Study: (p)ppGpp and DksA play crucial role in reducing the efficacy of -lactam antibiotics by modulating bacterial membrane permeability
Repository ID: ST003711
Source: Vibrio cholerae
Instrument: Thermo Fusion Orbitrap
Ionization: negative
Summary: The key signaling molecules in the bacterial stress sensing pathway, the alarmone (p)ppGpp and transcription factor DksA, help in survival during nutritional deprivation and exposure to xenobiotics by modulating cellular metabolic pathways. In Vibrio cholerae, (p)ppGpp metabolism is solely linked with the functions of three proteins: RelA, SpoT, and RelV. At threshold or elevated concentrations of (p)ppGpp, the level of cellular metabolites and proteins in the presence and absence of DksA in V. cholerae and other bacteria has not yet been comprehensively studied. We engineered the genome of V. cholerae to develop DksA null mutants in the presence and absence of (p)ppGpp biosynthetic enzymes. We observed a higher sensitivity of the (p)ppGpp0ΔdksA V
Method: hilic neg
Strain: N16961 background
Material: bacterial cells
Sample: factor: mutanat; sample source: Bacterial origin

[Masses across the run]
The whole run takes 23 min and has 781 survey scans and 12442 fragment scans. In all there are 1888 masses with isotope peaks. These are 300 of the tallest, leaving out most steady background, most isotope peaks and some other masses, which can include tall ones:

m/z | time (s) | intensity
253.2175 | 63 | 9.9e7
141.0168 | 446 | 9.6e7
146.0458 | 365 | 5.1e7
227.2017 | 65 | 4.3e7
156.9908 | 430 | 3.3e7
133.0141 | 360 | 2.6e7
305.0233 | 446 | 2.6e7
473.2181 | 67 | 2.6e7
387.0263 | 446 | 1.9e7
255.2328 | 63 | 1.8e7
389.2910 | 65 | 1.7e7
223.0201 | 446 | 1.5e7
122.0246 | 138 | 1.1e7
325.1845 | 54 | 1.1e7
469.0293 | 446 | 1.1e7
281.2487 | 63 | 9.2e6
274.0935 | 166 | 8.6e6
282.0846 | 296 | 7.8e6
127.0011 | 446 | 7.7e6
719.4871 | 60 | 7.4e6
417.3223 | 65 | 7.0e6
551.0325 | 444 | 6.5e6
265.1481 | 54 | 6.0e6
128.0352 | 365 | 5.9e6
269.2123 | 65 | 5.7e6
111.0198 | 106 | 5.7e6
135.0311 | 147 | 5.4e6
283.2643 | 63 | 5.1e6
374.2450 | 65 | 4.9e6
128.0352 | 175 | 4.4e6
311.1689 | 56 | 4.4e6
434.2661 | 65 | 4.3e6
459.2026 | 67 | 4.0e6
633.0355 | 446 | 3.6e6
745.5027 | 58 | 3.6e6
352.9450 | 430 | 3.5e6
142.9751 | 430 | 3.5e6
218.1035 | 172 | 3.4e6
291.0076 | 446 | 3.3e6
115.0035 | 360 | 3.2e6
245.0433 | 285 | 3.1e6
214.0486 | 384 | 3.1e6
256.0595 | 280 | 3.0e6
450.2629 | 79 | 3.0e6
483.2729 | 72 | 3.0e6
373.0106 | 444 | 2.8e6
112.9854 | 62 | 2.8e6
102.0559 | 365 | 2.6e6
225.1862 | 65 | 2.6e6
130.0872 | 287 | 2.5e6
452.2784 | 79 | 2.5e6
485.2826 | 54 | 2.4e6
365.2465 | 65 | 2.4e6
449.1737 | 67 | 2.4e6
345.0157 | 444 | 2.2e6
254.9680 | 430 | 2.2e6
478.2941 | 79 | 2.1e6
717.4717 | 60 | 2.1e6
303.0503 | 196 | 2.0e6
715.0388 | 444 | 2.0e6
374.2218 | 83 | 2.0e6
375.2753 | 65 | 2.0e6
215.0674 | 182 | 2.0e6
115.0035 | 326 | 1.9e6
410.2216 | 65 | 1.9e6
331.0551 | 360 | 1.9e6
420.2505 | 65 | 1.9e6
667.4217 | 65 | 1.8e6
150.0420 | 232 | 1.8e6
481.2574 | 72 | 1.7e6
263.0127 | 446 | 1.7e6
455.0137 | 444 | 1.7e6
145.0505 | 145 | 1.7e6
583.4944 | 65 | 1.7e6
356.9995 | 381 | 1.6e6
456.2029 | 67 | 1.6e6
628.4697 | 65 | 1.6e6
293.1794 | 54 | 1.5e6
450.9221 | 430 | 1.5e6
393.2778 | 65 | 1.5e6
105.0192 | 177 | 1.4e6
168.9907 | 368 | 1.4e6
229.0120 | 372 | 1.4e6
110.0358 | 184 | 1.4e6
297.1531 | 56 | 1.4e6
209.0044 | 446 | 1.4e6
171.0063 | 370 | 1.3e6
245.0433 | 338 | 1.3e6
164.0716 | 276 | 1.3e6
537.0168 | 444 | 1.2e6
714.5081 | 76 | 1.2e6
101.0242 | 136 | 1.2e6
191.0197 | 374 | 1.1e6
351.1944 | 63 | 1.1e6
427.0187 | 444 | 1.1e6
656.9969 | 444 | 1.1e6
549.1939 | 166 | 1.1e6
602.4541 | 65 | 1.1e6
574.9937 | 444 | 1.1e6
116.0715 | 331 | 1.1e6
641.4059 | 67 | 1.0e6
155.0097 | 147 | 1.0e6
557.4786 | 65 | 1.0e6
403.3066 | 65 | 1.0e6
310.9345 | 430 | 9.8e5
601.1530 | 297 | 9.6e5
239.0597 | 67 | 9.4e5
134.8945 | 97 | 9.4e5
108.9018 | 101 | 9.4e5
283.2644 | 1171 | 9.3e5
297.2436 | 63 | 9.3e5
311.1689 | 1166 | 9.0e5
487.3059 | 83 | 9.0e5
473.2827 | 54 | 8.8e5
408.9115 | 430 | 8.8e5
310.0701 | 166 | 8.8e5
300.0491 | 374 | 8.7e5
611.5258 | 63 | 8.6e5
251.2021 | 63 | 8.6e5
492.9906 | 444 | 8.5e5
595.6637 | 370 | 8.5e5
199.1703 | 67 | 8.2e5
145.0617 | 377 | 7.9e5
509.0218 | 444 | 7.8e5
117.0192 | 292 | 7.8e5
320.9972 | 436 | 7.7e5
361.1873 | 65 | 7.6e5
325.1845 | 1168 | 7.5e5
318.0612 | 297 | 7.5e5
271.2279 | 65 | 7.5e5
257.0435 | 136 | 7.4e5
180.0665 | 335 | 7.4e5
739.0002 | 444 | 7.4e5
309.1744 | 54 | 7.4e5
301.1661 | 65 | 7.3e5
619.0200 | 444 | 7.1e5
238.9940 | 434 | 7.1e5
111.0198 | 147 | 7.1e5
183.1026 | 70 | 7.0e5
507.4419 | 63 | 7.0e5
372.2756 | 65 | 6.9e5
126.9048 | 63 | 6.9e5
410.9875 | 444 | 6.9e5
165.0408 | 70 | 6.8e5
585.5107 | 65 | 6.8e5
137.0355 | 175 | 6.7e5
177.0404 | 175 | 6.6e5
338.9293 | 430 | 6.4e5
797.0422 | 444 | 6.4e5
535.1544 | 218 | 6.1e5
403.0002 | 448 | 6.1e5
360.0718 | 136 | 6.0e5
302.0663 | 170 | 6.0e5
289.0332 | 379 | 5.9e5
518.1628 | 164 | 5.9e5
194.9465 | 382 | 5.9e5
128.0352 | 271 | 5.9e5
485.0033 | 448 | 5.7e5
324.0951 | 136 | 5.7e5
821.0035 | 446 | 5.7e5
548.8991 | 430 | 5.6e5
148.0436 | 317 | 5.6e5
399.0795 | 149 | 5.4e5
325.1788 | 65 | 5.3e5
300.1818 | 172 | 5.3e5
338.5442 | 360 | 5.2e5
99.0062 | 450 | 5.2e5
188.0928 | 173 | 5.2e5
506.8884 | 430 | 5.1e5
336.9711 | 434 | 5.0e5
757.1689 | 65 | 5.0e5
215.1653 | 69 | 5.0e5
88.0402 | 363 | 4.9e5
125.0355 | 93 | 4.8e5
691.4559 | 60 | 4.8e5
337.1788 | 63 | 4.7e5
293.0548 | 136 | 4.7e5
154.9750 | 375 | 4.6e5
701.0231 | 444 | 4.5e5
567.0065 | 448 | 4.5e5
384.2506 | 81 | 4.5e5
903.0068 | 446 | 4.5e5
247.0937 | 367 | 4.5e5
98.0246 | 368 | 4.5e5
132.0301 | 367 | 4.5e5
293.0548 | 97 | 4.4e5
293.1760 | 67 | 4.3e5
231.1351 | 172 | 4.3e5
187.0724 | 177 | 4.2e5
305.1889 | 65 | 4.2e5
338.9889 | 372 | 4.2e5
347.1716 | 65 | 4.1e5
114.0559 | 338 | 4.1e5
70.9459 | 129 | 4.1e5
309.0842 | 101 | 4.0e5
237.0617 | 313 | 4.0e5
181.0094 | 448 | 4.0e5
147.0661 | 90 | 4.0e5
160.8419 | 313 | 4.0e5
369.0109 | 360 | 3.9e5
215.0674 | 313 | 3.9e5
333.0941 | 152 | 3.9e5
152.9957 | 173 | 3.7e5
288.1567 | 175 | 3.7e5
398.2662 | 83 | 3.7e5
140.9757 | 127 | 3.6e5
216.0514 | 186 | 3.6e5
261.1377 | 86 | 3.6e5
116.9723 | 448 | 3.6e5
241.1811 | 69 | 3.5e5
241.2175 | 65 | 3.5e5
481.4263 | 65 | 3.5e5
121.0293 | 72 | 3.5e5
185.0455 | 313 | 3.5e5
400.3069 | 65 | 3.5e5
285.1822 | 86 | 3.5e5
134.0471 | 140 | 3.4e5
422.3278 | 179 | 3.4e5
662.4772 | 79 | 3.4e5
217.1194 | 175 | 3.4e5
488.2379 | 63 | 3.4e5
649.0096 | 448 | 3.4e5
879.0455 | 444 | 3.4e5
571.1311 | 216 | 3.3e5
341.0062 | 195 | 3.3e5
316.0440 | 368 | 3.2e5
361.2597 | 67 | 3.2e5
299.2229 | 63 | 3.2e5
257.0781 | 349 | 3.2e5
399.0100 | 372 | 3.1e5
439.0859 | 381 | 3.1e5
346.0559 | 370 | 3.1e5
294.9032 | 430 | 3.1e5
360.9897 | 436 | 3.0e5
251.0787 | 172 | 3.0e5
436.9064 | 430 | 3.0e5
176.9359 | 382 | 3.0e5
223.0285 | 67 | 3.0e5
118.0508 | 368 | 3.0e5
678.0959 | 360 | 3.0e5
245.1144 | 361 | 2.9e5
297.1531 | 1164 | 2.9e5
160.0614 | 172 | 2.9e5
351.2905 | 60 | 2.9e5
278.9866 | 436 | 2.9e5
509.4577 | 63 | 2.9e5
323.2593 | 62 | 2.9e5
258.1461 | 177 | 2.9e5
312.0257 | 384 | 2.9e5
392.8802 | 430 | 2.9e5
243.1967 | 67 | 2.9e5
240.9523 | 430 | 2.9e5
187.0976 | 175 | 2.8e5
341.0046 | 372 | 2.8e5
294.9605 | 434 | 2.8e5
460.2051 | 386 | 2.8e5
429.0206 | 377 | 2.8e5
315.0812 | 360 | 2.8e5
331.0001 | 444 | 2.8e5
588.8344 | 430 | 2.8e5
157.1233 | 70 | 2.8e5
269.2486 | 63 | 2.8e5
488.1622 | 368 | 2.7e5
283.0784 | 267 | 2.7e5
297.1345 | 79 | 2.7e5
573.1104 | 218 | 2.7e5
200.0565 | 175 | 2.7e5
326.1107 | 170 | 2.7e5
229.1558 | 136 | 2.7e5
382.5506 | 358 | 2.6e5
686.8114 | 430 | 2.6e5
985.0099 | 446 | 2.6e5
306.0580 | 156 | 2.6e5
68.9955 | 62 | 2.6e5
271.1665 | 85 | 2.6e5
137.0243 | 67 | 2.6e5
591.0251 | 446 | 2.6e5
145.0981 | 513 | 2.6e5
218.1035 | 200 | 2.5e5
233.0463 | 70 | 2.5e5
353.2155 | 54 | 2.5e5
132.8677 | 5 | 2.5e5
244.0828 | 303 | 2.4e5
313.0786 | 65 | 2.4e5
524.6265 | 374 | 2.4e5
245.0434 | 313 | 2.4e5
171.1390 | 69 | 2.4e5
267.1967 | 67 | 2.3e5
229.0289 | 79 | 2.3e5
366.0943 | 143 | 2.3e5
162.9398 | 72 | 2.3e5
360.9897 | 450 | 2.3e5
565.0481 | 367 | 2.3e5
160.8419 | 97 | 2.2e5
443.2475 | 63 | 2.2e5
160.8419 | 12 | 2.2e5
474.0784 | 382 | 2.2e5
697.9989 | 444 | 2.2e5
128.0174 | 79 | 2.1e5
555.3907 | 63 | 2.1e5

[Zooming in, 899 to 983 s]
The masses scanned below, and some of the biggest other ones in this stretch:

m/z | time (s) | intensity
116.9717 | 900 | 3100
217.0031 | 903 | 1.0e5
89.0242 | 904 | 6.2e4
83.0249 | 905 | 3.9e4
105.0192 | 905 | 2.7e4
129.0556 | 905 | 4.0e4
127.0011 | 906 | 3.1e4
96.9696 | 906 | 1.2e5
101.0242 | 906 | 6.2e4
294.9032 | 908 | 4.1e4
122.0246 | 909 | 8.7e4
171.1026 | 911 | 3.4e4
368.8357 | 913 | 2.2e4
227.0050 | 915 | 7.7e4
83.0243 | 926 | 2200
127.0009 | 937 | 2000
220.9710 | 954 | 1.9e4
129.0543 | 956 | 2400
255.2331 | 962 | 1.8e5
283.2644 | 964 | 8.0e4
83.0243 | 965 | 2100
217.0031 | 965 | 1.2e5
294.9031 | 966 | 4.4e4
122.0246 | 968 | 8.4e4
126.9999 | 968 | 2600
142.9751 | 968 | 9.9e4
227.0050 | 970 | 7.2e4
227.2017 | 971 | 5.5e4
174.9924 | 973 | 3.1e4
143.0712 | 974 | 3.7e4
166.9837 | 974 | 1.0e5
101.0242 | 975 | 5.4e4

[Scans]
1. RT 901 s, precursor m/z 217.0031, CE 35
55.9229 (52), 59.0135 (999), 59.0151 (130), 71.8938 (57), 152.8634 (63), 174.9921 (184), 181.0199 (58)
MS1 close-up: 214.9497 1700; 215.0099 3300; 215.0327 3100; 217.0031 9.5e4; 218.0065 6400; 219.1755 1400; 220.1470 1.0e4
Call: Mass differences fit C2H2O to 174.9921. Candidate ion formulas, none certain: C4H11O6P2- 0.20.

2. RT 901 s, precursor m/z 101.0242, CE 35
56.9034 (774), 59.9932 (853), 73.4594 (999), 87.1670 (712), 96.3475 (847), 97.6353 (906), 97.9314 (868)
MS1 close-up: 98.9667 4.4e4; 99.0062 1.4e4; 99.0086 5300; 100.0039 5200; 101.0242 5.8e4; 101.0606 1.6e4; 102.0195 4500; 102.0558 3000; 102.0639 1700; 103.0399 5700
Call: Ion formula probably C4H5O3-. A better scan would help confirm this. Some main peaks are unassigned, so the spectrum may be mixed.

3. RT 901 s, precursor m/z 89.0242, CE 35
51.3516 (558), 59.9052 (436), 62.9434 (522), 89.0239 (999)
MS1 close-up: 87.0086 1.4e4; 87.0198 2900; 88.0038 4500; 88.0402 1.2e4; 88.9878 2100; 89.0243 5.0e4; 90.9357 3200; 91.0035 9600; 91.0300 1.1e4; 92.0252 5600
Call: Ion formula C3H5O3-; adduct and structure open. May be an in-source fragment. Some main peaks are unassigned, so the spectrum may be mixed.

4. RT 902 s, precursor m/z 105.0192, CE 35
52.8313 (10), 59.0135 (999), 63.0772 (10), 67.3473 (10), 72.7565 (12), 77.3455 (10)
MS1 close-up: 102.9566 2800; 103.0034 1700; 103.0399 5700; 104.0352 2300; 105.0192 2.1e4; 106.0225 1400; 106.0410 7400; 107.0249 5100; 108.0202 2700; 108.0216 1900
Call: Mass differences fit CH2O2 to 59.0135. Ion formula probably C3H5O4-.

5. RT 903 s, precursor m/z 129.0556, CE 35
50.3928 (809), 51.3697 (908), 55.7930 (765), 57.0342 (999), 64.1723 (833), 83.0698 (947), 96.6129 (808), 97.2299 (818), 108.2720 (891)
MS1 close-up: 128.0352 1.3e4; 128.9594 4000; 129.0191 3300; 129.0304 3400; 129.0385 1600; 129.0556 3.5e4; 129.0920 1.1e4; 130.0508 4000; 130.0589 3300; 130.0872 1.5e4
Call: Ion formula C6H9O3-; adduct and structure open. A better scan would help confirm this. Some main peaks are unassigned, so the spectrum may be mixed.

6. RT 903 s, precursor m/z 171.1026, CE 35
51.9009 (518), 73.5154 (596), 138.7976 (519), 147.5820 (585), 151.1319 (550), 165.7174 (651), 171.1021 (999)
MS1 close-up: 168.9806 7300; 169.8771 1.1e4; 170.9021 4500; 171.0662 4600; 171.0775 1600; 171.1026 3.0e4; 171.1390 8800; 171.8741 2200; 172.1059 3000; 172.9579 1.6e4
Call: Ion formula C9H15O3-; adduct and structure open. A better scan would help confirm this. Some main peaks are unassigned, so the spectrum may be mixed.

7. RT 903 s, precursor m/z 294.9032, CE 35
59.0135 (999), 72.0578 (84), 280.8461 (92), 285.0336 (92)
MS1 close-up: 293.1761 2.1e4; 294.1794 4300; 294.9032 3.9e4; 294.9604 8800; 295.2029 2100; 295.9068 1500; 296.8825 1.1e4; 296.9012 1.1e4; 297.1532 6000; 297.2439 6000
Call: Likely salt cluster ion: C4H6O8ClK2-. A better scan would help confirm this.

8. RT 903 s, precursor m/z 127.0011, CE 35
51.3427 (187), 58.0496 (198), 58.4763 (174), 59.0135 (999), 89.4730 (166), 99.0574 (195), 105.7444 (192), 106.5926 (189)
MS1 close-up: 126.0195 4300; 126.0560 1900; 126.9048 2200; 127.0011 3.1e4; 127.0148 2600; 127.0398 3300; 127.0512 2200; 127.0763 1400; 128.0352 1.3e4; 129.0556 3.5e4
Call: Ion formula probably C3H4NaO4-. This ion alone may not settle the call. Some main peaks are unassigned, so the spectrum may be mixed.

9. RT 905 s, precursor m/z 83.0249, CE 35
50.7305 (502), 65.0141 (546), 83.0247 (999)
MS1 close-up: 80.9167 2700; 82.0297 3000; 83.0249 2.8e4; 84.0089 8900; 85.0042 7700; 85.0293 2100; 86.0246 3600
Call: Mass differences fit H2O to 65.0141. Ion formula probably C3H3N2O-. A better scan would help confirm this.
Ranked candidates for C3H4N2O [M-H]-: Cyanoacetamide, N#CCC(N)=O: 0.20 | other: 0.80

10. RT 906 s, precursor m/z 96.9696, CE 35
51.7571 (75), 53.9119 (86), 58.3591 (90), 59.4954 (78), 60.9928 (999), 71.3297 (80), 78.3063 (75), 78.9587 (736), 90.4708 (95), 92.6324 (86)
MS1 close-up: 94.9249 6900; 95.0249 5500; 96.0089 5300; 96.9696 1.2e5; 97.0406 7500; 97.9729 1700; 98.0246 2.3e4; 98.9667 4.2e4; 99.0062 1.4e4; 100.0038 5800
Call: Mass differences fit H2O to 78.9587, HCl to 60.9928. Likely formula CH3ClO3 ([M-H]-, ion CH2ClO3-). A better scan would help confirm this.
Ranked candidates: chloromethanetriol, OC(O)(O)Cl as [M-H]-: 0.28 | Carbonic acid, O=C(O)O as [M+Cl]-: 0.05 | other: 0.67

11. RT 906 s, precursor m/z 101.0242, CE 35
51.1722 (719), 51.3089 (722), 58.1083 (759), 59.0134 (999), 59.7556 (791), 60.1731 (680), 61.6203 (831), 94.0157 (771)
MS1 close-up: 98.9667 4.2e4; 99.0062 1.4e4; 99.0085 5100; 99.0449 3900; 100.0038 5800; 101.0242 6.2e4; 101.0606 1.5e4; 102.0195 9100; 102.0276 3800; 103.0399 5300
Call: Mass differences fit C2H2O to 59.0134. Ion formula C4H5O3-; adduct and structure open. A better scan would help confirm this. Some main peaks are unassigned, so the spectrum may be mixed.

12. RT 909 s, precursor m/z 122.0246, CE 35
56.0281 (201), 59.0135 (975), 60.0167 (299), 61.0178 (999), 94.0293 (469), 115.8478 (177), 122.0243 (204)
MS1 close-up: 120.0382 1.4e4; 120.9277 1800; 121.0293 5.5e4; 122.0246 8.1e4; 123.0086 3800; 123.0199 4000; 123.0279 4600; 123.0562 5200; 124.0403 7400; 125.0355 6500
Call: Mass differences fit CO to 94.0293. Likely formula C6H5NO2 ([M-H]-, ion C6H4NO2-).

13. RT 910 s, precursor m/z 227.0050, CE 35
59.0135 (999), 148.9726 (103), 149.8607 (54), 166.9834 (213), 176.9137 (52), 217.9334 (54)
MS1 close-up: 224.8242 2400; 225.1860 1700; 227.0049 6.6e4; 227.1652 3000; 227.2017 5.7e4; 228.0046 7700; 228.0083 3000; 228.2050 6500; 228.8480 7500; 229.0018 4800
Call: Mass differences fit C2H4O2 to 166.9834. Candidate ion formulas, none certain: C6H11O5S2- 0.14.

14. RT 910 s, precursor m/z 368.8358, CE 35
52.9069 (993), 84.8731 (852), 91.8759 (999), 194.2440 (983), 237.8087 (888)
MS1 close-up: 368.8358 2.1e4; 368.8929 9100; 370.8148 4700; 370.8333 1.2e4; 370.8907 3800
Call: Likely inorganic or metal-containing ion.

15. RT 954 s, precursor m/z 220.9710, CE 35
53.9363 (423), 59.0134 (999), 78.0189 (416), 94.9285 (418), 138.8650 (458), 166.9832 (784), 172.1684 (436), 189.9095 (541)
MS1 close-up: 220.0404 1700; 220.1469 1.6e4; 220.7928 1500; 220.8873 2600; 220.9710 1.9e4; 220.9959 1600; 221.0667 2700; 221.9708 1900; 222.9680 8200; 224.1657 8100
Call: Likely inorganic or metal-containing ion.

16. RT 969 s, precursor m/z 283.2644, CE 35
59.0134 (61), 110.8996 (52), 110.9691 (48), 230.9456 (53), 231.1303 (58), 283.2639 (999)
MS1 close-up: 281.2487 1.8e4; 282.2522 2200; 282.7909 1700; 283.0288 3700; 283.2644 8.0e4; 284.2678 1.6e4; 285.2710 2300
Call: Ion formula probably C18H35O2-.

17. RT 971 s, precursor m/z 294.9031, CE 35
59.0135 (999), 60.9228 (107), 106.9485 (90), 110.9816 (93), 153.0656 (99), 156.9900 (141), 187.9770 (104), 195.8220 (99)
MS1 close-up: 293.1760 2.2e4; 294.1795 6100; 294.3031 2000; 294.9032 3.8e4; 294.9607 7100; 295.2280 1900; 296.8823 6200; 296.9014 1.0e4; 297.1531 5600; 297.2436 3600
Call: Likely salt cluster ion: C4H6O8ClK2-.

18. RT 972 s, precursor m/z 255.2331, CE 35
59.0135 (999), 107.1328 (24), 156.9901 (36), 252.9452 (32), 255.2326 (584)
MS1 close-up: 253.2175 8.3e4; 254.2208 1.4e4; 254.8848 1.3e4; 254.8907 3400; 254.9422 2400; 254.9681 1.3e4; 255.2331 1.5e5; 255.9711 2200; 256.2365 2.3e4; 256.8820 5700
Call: Likely formula C16H32O2 ([M-H]-, ion C16H31O2-).
Ranked candidates for C16H32O2 [M-H]-: Tetradecyl acetate, CCCCCCCCCCCCCCOC(C)=O: 0.25 | tetradecan-2-yl acetate, CCCCCCCCCCCCC(C)OC(C)=O: 0.03 | other: 0.72

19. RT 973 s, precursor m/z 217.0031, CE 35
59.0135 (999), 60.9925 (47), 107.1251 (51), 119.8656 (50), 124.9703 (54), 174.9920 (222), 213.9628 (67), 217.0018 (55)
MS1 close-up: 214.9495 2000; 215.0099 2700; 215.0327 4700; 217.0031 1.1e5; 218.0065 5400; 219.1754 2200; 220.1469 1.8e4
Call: Mass differences fit C2H2O to 174.9920. Candidate ion formulas, none certain: C4H11O6P2- 0.09.

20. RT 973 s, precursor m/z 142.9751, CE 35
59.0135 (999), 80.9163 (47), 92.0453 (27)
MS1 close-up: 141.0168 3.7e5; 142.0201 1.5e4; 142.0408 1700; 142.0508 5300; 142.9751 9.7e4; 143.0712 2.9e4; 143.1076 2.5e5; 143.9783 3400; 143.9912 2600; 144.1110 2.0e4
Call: Ion formula probably C2H4ClO5-. This ion alone may not settle the call. The spectrum may be mixed.

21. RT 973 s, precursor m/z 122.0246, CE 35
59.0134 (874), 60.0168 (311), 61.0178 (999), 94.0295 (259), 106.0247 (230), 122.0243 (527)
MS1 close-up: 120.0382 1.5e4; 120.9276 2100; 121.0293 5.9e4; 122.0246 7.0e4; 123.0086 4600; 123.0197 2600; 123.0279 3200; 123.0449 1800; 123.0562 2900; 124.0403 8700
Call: Mass differences fit CO to 94.0295. Likely formula C6H5NO2 ([M-H]-, ion C6H4NO2-).

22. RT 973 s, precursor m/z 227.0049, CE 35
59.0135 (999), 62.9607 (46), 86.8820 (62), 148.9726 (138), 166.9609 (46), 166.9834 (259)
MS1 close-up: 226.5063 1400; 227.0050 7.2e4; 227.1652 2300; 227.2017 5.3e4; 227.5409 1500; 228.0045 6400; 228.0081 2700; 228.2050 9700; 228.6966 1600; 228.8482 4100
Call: Mass differences fit C2H4O2 to 166.9834. Candidate ion formulas, none certain: C6H11O5S2- 0.19.

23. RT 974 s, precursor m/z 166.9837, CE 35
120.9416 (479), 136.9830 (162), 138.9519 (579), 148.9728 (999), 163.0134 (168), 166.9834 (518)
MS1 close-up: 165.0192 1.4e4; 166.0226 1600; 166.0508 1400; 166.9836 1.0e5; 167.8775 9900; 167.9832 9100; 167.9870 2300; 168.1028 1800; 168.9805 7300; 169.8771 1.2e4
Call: Likely inorganic or metal-containing ion.

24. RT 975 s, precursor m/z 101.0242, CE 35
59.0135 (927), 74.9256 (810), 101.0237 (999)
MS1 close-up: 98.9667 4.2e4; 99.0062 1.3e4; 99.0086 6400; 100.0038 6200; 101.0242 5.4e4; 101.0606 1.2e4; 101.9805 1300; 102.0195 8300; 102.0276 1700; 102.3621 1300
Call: Mass differences fit C2H2O to 59.0135. Ion formula C4H5O3-; adduct and structure open. A better scan would help confirm this.

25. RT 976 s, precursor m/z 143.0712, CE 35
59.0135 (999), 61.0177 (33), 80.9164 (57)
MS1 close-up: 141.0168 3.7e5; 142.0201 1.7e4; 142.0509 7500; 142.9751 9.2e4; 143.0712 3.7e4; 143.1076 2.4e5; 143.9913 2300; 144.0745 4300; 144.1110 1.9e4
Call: Likely formula C7H12O3 ([M-H]-, ion C7H11O3-). The spectrum may be mixed.

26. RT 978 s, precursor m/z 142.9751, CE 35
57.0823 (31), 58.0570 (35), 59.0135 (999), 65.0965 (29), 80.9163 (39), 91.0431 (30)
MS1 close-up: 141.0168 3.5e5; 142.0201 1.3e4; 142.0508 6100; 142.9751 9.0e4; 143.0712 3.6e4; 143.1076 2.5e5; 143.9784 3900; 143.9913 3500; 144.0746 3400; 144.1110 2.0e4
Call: Ion formula probably C2H4ClO5-. This ion alone may not settle the call. The spectrum may be mixed.

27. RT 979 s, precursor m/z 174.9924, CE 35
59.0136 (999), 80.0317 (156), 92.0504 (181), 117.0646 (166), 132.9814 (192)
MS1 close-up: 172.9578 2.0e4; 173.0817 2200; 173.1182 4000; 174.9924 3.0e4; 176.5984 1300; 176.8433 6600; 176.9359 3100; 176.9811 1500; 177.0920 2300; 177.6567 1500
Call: Mass differences fit C2H2O to 132.9814.

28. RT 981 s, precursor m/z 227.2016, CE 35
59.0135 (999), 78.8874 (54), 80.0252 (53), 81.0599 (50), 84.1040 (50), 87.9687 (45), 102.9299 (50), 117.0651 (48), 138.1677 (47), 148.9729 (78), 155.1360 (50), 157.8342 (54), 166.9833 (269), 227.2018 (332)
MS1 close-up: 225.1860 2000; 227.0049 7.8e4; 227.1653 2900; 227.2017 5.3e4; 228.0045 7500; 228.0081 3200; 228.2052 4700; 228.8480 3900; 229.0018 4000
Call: Likely formula C14H28O2 ([M-H]-, ion C14H27O2-). A better scan would help confirm this. The spectrum may be mixed.
Ranked candidates for C14H28O2 [M-H]-: Dodecyl acetate, CCCCCCCCCCCCOC(C)=O: 0.16 | other: 0.84

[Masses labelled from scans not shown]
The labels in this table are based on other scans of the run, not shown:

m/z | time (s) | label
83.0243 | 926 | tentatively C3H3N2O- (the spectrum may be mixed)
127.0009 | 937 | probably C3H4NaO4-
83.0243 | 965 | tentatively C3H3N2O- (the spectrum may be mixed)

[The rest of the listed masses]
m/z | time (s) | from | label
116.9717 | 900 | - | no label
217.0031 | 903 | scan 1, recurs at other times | no label (perhaps background, or a peak's tail)
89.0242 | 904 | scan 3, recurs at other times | probably C3H5O3- (the spectrum may be mixed) (perhaps background, or a peak's tail)
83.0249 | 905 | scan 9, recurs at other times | tentatively C3H3N2O- (perhaps background, or a peak's tail)
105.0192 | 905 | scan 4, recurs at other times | tentatively C3H5O4- (perhaps background, or a peak's tail)
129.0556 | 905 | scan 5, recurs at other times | probably C6H9O3- (the spectrum may be mixed) (perhaps background, or a peak's tail)
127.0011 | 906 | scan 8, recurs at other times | tentatively C3H4NaO4- (the spectrum may be mixed) (perhaps background, or a peak's tail)
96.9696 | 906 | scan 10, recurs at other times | probably CH3ClO3 [M-H]- (perhaps background, or a peak's tail)
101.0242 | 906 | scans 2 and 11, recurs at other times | tentatively C4H5O3- (the spectrum may be mixed) (perhaps background, or a peak's tail)
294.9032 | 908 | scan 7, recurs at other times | probably a salt cluster ion (perhaps background, or a peak's tail)
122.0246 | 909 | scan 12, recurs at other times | probably C6H5NO2 [M-H]- (perhaps background, or a peak's tail)
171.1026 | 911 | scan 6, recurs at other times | probably C9H15O3- (the spectrum may be mixed) (perhaps background, or a peak's tail)
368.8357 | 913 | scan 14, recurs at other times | probably an inorganic or metal-containing ion (perhaps background, or a peak's tail)
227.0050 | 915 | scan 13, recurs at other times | no label (perhaps background, or a peak's tail)
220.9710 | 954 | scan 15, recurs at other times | probably an inorganic or metal-containing ion (perhaps background, or a peak's tail)
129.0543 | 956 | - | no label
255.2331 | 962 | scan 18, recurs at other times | probably C16H32O2 [M-H]- (perhaps background, or a peak's tail)
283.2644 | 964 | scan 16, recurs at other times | tentatively C18H35O2- (perhaps background, or a peak's tail)
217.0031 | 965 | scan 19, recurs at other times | no label (perhaps background, or a peak's tail)
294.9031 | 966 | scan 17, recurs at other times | probably a salt cluster ion (perhaps background, or a peak's tail)
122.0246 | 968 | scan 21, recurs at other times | probably C6H5NO2 [M-H]- (perhaps background, or a peak's tail)
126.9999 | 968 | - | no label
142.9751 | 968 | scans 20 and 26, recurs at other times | tentatively C2H4ClO5- (the spectrum may be mixed) (perhaps background, or a peak's tail)
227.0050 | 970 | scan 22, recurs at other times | no label (perhaps background, or a peak's tail)
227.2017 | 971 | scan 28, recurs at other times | probably C14H28O2 [M-H]- (the spectrum may be mixed) (perhaps background, or a peak's tail)
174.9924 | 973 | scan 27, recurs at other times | no label (perhaps background, or a peak's tail)
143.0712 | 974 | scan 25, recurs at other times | probably C7H12O3 [M-H]- (the spectrum may be mixed) (perhaps background, or a peak's tail)
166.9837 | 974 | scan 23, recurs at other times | probably an inorganic or metal-containing ion (perhaps background, or a peak's tail)
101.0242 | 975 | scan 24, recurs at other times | probably C4H5O3- (perhaps background, or a peak's tail)